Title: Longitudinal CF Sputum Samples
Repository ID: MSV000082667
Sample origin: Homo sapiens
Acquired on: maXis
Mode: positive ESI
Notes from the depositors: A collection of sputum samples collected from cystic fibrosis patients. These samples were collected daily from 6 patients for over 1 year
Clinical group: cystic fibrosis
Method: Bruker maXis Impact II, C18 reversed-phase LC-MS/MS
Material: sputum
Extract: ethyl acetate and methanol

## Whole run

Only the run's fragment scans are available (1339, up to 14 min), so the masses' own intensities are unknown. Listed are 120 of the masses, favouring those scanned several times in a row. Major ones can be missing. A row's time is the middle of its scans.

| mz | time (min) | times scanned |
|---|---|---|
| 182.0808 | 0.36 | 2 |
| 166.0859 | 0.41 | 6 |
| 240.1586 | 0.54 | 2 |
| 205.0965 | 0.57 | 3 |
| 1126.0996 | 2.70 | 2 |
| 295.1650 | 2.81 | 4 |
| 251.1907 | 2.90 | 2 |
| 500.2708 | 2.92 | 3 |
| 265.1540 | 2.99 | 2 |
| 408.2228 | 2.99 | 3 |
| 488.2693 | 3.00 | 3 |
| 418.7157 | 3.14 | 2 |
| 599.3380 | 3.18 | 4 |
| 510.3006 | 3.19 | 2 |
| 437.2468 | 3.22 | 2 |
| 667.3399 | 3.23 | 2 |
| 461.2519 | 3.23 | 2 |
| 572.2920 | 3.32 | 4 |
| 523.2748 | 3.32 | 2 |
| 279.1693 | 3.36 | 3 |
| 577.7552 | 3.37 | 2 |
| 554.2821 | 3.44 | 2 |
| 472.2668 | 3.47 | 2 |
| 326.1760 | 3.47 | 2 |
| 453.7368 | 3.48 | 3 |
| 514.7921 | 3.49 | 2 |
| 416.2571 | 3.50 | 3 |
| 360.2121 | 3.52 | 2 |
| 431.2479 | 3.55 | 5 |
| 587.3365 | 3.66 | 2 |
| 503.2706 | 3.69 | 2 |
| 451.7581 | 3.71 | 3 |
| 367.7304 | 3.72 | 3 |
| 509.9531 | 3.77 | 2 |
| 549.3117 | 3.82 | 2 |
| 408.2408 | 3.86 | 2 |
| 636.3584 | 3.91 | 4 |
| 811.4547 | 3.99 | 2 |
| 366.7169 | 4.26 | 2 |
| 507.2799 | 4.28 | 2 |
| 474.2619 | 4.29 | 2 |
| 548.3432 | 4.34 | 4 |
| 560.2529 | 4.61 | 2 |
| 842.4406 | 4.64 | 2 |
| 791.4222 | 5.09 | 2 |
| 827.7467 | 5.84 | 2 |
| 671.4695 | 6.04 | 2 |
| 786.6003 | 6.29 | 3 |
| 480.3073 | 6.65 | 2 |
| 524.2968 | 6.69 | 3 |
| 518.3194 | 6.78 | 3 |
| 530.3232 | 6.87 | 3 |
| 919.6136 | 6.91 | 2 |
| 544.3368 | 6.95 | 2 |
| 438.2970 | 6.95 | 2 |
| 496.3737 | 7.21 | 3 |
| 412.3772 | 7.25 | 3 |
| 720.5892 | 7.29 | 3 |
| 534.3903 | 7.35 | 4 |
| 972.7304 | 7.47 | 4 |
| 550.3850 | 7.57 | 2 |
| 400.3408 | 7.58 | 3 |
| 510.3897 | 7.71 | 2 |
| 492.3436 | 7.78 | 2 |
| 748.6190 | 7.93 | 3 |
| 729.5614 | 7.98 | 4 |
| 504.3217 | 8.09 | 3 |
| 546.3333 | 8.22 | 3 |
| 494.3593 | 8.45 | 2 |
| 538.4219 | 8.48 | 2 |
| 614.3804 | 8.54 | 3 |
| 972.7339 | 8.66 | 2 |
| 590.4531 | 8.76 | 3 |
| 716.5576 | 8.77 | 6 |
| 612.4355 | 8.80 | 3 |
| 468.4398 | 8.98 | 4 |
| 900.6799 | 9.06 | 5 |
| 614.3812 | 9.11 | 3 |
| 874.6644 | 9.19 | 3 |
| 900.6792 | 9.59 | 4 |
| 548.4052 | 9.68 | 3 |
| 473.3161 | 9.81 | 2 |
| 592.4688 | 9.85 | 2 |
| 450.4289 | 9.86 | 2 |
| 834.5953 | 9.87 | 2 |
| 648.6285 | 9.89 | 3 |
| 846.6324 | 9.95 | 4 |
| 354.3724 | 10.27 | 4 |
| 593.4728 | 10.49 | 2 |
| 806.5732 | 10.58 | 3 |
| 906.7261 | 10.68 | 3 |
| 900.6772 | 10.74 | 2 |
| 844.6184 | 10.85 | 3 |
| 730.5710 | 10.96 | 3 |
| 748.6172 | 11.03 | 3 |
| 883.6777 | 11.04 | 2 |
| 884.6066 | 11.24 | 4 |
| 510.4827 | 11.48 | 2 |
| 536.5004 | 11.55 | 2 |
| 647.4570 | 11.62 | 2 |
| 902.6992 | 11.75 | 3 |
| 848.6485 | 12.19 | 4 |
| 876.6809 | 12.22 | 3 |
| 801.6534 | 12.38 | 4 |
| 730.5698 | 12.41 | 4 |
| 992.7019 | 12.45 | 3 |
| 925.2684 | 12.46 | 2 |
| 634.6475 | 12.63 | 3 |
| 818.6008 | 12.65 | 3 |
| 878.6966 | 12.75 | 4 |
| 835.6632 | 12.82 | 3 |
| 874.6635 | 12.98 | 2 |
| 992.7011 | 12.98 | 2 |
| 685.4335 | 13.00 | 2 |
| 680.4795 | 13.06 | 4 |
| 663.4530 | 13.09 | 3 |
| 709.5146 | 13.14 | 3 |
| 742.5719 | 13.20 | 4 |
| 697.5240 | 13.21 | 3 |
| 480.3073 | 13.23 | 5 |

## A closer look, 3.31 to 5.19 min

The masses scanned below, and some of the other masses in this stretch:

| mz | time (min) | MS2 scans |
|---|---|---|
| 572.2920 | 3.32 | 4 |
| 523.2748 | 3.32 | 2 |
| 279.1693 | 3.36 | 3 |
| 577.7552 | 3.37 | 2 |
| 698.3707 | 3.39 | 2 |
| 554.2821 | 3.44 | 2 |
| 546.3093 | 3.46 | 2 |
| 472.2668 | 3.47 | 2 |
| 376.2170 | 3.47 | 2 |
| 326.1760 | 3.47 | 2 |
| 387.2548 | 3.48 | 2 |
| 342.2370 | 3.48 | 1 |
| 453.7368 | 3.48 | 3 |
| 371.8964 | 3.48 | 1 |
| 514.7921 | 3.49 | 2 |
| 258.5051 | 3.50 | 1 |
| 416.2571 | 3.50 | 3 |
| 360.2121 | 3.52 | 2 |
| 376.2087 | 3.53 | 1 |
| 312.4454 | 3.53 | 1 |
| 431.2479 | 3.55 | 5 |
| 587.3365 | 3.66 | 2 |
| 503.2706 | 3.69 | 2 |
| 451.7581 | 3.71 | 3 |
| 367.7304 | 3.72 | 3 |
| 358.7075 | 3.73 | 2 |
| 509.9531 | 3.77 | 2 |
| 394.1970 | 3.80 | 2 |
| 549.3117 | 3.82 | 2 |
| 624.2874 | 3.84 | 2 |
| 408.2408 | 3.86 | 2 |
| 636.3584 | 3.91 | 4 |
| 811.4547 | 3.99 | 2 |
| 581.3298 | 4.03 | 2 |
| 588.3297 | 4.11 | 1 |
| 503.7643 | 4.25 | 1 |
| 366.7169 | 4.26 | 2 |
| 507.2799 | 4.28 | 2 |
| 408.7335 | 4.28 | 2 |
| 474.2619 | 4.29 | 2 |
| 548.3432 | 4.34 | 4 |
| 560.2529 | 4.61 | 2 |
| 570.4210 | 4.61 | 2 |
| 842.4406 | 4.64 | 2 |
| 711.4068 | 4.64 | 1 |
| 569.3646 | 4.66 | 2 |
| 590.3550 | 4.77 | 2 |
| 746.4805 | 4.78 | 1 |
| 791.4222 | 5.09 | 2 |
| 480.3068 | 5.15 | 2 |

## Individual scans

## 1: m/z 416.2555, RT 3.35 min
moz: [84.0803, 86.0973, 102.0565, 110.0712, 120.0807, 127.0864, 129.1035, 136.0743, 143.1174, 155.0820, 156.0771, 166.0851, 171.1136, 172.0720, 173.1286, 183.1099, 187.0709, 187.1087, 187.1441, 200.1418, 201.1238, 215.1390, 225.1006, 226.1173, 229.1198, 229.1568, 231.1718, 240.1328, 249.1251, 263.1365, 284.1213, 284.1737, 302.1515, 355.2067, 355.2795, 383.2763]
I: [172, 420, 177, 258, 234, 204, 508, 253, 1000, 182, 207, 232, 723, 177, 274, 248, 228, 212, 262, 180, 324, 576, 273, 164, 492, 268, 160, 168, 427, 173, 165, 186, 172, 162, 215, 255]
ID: Small ions: 143.1174 C7H15N2O+, 127.0864 C6H11N2O+, 120.0807 C8H10N+, 110.0712 C5H8N3+, 84.0803 C5H10N+.

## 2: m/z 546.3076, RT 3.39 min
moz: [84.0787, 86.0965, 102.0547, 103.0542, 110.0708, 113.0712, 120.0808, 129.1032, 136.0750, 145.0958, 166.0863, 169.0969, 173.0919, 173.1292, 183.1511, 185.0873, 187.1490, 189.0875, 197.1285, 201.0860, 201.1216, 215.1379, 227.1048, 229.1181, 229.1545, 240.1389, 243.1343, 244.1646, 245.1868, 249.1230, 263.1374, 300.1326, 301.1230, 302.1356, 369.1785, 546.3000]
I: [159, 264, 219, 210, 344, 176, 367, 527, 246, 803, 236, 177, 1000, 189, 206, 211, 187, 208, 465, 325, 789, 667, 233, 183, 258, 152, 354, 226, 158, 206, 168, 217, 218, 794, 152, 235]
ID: Ion formula probably C30H44NO8+. The call may need more than this one scan. Much of the strong signal is not assigned to this ion.

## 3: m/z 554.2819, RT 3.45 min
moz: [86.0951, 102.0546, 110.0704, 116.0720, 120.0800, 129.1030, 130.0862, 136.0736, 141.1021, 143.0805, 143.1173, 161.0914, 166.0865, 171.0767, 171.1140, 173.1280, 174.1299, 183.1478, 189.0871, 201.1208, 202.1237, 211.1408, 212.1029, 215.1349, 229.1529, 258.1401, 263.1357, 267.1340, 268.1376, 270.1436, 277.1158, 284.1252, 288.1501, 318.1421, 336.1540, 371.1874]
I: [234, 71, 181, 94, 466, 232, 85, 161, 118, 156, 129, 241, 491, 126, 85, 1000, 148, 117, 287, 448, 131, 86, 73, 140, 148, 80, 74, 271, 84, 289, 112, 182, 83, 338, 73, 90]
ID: Ion C25H40N5O9+, likely [M+H]+ of C25H39N5O9; structure open. Confidence 0.79.
Annotated peaks: 102.0546 C4H8NO2+; 110.0704 C5H8N3+; 120.0800 C8H10N+; 130.0862 C6H12NO2+; 141.1021 C7H13N2O+; 143.0805 C6H11N2O2+; 143.1173 C7H15N2O+; 161.0914 C6H13N2O3+; 166.0865 C9H12NO2+; 171.0767 C7H11N2O3+; 173.1280 C8H17N2O2+; 189.0871 C7H13N2O4+; 212.1029 C9H14N3O3+; 258.1401 C6H20N5O6+; 267.1340 C13H19N2O4+; 270.1436 C12H20N3O4+; 318.1421 C13H22N2O7+•; 336.1540 C16H22N3O5+

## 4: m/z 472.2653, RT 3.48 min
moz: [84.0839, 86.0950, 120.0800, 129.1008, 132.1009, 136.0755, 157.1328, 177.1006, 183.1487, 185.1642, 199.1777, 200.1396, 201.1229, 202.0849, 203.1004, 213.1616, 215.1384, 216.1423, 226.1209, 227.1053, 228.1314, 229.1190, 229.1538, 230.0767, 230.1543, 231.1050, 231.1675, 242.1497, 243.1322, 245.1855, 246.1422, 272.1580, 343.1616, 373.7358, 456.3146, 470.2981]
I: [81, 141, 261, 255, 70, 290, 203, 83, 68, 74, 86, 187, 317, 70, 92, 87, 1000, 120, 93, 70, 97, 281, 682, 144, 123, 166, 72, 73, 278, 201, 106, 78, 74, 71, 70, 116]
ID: Small ions: 136.0755 C8H10NO+, 120.0800 C8H10N+.

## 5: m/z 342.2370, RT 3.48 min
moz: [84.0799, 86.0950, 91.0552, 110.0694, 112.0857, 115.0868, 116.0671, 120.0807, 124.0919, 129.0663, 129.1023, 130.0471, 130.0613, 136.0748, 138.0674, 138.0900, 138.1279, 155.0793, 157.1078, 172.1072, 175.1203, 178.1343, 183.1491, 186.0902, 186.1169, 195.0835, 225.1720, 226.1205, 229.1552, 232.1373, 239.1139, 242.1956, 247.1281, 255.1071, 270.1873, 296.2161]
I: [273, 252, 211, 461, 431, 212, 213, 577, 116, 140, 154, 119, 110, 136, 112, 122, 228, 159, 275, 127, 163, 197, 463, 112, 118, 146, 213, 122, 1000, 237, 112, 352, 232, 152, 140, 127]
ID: Ion C17H32N3O4+, likely [M+H]+ of C17H31N3O4; structure open. A better scan would help confirm this. Confidence 0.74.
Annotated peaks: 84.0799 C5H10N+; 112.0857 C5H10N3+; 115.0868 C5H11N2O+; 120.0807 C8H10N+; 129.0663 C5H9N2O2+; 129.1023 C6H13N2O+; 130.0613 C4H8N3O2+; 136.0748 C8H10NO+; 138.0674 C8H10O2+•; 138.1279 C9H16N+; 172.1072 C7H14N3O2+; 178.1343 C10H16N3+; 183.1491 C10H19N2O+; 186.0902 C12H12NO+; 229.1552 C11H21N2O3+; 239.1139 C12H17NO4+•
Candidates for C17H31N3O4 [M+H]+, with the chance of each: diprotin A, CCC(C)C(N)C(=O)N1CCCC1C(=O)NC(C(=O)O)C(C)CC 14%; CC(C)CC(N)C(=O)N1CCC(C(=O)NC(C(=O)O)C(C)C)CC1 4%; CCC(C)C(N)C(=O)N1CCC(C(=O)NC(C(=O)O)C(C)C)CC1 4%; Ile-Leu-Pro, CCC(C)C(N)C(=O)NC(CC(C)C)C(=O)N1CCCC1C(=O)O 3%; none of these 75%

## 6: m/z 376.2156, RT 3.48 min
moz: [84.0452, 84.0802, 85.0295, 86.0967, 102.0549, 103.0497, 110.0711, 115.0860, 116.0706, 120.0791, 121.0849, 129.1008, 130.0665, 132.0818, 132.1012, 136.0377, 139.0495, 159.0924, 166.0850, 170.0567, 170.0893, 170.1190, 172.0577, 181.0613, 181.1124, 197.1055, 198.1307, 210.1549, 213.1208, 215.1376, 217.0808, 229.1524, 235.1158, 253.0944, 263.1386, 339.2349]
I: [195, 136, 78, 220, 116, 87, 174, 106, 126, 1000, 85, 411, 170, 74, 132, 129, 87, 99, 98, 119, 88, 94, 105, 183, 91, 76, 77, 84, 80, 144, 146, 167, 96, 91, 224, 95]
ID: Small ions: 139.0495 C6H7N2O2+, 116.0706 C5H10NO2+, 115.0860 C5H11N2O+, 110.0711 C5H8N3+, 103.0497 C3H7N2O2+, 102.0549 C4H8NO2+, 86.0967 C5H12N+, 84.0802 C5H10N+.

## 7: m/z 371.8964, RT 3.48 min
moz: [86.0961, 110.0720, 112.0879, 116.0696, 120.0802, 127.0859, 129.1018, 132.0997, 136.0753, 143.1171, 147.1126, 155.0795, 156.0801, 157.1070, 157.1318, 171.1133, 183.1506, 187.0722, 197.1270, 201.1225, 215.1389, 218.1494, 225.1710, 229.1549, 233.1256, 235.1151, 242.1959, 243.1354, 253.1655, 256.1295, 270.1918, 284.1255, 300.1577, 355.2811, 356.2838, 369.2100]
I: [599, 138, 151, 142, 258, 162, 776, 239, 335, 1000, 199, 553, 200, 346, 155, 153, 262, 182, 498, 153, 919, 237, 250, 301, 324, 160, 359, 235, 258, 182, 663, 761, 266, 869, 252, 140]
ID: Small ions: 147.1126 C6H15N2O2+, 136.0753 C8H10NO+, 129.1018 C6H13N2O+, 120.0802 C8H10N+, 86.0961 C5H12N+.

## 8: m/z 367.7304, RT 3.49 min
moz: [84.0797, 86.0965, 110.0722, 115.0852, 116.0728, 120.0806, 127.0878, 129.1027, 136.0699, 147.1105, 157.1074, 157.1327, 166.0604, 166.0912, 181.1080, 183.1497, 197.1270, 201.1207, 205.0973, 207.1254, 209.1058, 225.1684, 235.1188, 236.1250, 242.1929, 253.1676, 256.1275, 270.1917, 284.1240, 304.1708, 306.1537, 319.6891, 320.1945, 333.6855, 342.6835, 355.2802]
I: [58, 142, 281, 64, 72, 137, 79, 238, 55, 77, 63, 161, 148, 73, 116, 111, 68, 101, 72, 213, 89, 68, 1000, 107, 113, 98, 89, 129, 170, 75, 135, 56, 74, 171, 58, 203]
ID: Small ions: 157.1074 C6H13N4O+, 129.1027 C6H13N2O+, 120.0806 C8H10N+, 86.0965 C5H12N+.

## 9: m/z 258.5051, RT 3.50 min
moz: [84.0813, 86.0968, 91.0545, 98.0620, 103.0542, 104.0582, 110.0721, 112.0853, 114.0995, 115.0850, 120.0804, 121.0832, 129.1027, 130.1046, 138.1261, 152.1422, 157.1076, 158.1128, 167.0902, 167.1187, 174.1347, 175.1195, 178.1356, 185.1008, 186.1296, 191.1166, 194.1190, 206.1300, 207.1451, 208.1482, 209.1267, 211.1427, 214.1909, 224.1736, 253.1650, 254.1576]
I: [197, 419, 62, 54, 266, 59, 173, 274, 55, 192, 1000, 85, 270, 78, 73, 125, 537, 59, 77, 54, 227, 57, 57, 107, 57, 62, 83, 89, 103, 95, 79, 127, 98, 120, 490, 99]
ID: No confident match or formula.

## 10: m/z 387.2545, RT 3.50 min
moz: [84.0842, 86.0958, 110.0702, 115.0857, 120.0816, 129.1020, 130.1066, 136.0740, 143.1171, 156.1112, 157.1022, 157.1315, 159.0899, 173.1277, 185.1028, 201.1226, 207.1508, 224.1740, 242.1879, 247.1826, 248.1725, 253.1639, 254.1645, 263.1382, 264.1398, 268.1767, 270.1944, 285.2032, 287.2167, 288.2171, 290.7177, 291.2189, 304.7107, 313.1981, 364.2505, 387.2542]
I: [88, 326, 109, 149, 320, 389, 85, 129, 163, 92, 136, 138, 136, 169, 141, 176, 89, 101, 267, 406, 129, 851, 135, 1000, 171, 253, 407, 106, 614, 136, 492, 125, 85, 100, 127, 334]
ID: Small ions: 129.1020 C6H13N2O+, 115.0857 C5H11N2O+, 86.0958 C5H12N+.

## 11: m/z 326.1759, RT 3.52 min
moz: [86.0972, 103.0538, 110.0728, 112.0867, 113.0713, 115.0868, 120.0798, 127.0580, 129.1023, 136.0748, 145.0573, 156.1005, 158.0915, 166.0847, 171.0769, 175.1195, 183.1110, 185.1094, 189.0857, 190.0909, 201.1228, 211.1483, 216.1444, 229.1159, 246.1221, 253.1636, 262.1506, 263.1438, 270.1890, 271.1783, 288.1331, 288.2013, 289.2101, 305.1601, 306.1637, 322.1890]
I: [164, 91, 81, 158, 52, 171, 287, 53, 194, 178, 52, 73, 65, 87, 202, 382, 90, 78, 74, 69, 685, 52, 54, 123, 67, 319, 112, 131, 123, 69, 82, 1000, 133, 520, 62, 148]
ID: Small ions: 129.1023 C6H13N2O+, 120.0798 C8H10N+, 115.0868 C5H11N2O+, 113.0713 C5H9N2O+, 112.0867 C5H10N3+, 103.0538 C8H7+.

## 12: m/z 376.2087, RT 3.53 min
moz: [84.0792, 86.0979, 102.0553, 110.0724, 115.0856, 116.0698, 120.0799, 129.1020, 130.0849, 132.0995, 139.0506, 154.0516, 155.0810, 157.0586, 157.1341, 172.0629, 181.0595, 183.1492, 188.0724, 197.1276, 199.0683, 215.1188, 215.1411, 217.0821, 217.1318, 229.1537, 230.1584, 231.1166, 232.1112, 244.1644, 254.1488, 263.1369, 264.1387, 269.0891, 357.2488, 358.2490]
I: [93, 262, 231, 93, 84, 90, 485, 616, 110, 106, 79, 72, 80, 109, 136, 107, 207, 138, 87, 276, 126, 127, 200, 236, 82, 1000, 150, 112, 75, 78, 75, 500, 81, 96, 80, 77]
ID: Small ions: 155.0810 C7H11N2O2+, 129.1020 C6H13N2O+, 120.0799 C8H10N+, 116.0698 C5H10NO2+, 102.0553 C4H8NO2+.

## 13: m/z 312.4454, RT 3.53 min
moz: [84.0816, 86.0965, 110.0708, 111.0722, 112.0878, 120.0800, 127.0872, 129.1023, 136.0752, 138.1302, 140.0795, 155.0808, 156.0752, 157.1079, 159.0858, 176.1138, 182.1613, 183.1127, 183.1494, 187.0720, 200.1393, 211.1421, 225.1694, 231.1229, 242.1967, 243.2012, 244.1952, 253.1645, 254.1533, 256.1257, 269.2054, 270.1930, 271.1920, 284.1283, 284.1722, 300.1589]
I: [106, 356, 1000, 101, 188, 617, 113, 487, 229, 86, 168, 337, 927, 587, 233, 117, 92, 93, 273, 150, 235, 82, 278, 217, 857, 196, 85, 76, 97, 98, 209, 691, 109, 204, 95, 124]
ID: Small ions: 110.0708 C5H8N3+, 86.0965 C5H12N+.

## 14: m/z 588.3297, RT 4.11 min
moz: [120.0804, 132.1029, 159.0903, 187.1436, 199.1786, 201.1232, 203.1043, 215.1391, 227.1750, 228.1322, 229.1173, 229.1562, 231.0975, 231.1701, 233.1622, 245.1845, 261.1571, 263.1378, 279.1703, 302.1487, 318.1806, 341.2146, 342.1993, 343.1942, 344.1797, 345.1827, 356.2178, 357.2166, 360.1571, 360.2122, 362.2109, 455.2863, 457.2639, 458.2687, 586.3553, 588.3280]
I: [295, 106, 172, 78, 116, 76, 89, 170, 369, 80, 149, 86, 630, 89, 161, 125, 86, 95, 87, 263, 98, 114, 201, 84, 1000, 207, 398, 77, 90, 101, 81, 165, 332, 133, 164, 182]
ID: Small ions: 120.0804 C8H10N+.

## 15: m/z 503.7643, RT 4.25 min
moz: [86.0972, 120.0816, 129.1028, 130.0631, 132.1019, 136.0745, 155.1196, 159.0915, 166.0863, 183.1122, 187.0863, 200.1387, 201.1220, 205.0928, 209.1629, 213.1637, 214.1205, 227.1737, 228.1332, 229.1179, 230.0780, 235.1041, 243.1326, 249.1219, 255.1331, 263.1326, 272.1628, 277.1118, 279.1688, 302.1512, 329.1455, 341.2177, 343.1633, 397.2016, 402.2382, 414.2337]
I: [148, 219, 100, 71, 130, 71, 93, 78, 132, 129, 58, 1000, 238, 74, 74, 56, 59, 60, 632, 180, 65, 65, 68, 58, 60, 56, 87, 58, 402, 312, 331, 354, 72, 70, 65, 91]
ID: Small ions: 166.0863 C9H12NO2+, 159.0915 C10H11N2+, 132.1019 C6H14NO2+.

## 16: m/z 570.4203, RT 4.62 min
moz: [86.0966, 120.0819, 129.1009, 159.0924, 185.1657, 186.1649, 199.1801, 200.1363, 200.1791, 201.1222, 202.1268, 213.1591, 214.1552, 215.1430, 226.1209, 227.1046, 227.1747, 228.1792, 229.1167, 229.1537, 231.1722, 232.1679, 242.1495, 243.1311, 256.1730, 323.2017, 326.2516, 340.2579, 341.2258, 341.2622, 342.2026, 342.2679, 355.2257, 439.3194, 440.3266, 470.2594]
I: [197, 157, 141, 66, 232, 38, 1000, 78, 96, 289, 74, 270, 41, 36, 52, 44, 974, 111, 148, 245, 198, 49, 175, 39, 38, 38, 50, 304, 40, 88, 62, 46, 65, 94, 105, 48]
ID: Ion C29H56N5O6+, likely [M+H]+ of C29H55N5O6; structure open. Confidence 0.93.
Annotated peaks: 86.0966 C5H12N+; 199.1801 C11H23N2O+; 201.1222 C9H17N2O3+; 213.1591 C11H21N2O2+; 214.1552 C10H20N3O2+; 227.1747 C12H23N2O2+; 229.1167 C8H15N5O3+•; 229.1537 C11H21N2O3+; 231.1722 C14H21N3+•; 242.1495 C11H20N3O3+; 340.2579 C18H34N3O3+; 342.2026 C16H28N3O5+; 440.3266 C27H42N3O2+

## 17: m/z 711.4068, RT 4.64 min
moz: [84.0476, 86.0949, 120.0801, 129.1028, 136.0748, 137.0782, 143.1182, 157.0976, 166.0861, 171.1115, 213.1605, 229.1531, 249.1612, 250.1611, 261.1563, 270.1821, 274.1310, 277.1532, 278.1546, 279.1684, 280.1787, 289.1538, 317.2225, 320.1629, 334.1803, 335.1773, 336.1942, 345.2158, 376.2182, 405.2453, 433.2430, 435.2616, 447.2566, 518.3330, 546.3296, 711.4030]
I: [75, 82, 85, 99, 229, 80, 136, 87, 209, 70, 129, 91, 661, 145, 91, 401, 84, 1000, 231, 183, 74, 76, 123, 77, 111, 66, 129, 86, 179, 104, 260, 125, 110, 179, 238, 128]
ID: Ion C37H55N6O8+, likely [M+H]+ of C37H54N6O8; structure open. Confidence 0.96. Likely class: Carboxylic acids and derivatives.
Annotated peaks: 120.0801 C8H10N+; 129.1028 C6H13N2O+; 136.0748 C8H10NO+; 143.1182 C7H15N2O+; 157.0976 C7H13N2O2+; 166.0861 C9H12NO2+; 277.1532 C15H21N2O3+; 279.1684 C13H21N5O2+•; 289.1538 C16H21N2O3+; 317.2225 C19H29N2O2+; 320.1629 C21H22NO2+; 334.1803 C22H24NO2+; 335.1773 C26H23+; 336.1942 C22H26NO2+; 345.2158 C20H29N2O3+; 376.2182 C15H30N5O6+; 405.2453 C16H33N6O6+; 433.2430 C22H33N4O5+; 518.3330 C27H44N5O5+; 711.4030 C37H55N6O8+ precursor

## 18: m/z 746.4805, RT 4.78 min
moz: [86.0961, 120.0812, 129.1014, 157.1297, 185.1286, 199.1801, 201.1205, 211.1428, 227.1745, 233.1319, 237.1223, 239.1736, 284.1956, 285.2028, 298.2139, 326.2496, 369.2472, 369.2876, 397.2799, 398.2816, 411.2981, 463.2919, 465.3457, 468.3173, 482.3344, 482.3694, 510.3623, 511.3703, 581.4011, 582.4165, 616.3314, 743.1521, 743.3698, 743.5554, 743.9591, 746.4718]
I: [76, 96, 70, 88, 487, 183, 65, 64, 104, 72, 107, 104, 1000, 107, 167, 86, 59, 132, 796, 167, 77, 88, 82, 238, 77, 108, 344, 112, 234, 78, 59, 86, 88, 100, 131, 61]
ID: Ion C38H64N7O8+, likely [M+H]+ of C38H63N7O8; structure open. Confidence 0.95.
Annotated peaks: 86.0961 C5H12N+; 120.0812 C8H10N+; 129.1014 C6H13N2O+; 185.1286 C9H17N2O2+; 199.1801 C11H23N2O+; 211.1428 C11H19N2O2+; 227.1745 C12H23N2O2+; 233.1319 C18H17+; 237.1223 C12H17N2O3+; 239.1736 C11H21N5O+•; 284.1956 C14H26N3O3+; 285.2028 C12H25N6O2+; 326.2496 C11H32N7O4+; 465.3457 C30H45N2O2+; 468.3173 C23H42N5O5+; 510.3623 C26H48N5O5+; 511.3703 C23H51N4O8+; 616.3314 C31H46N5O8+; 746.4718 C38H64N7O8+ precursor

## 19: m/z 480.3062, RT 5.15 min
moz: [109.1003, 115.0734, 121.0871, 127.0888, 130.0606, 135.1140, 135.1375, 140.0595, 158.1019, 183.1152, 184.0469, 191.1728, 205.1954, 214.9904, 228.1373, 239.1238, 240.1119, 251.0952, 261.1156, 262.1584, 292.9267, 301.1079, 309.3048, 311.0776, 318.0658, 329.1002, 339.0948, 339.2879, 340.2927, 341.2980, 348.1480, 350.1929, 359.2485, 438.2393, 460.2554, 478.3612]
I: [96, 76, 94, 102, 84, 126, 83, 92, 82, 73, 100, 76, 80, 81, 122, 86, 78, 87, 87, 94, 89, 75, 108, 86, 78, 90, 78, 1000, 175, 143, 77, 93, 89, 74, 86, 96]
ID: lysophosphatidylethanolamine; LPE 18:1; C23H46NO7P; [M+H]+.
Annotated peaks: 109.1003 C8H13+; 205.1954 C15H25+; 228.1373 C15H18NO+; 262.1584 C19H20N+; 339.2879 C21H39O3+

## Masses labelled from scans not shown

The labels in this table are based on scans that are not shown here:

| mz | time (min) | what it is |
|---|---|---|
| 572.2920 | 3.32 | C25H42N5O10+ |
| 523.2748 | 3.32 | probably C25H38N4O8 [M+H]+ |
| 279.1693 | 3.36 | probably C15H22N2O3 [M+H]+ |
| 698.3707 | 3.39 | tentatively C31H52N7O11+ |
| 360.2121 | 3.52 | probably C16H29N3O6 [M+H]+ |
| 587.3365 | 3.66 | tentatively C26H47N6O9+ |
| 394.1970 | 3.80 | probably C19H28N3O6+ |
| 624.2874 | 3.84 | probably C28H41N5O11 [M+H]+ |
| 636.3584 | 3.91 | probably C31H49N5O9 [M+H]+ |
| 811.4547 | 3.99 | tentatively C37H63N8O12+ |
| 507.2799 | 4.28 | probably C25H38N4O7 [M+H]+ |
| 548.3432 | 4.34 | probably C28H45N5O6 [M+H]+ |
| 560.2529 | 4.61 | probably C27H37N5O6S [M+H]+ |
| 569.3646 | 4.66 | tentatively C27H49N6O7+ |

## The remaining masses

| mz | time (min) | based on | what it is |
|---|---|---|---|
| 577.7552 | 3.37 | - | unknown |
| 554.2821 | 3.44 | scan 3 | probably C25H39N5O9 [M+H]+ |
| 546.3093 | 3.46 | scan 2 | tentatively C30H44NO8+ (the spectrum may be mixed) |
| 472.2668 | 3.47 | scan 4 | unknown |
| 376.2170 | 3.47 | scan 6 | unknown |
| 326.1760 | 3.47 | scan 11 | unknown |
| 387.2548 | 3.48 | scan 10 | unknown |
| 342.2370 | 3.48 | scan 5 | probably C17H31N3O4 [M+H]+ |
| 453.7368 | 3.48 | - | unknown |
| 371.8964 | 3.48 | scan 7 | unknown |
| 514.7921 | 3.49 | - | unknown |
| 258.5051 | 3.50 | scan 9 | unknown |
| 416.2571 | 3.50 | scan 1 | unknown |
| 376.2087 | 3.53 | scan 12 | unknown |
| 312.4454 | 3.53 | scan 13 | unknown |
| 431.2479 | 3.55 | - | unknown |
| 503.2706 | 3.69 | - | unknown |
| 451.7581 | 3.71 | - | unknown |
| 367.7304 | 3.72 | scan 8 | unknown |
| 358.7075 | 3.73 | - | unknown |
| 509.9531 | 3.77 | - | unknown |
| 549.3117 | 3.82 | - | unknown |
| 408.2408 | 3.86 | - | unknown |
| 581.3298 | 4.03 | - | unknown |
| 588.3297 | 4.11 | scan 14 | unknown |
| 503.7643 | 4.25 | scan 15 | unknown |
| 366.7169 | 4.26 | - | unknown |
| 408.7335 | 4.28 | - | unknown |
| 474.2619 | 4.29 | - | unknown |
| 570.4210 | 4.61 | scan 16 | probably C29H55N5O6 [M+H]+ |
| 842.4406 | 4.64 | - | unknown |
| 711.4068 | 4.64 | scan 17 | probably C37H54N6O8 [M+H]+ |
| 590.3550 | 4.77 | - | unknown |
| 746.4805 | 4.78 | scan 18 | probably C38H63N7O8 [M+H]+ |
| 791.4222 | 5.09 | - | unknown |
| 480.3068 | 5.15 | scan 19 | LPE 18:1, C23H46NO7P [M+H]+ |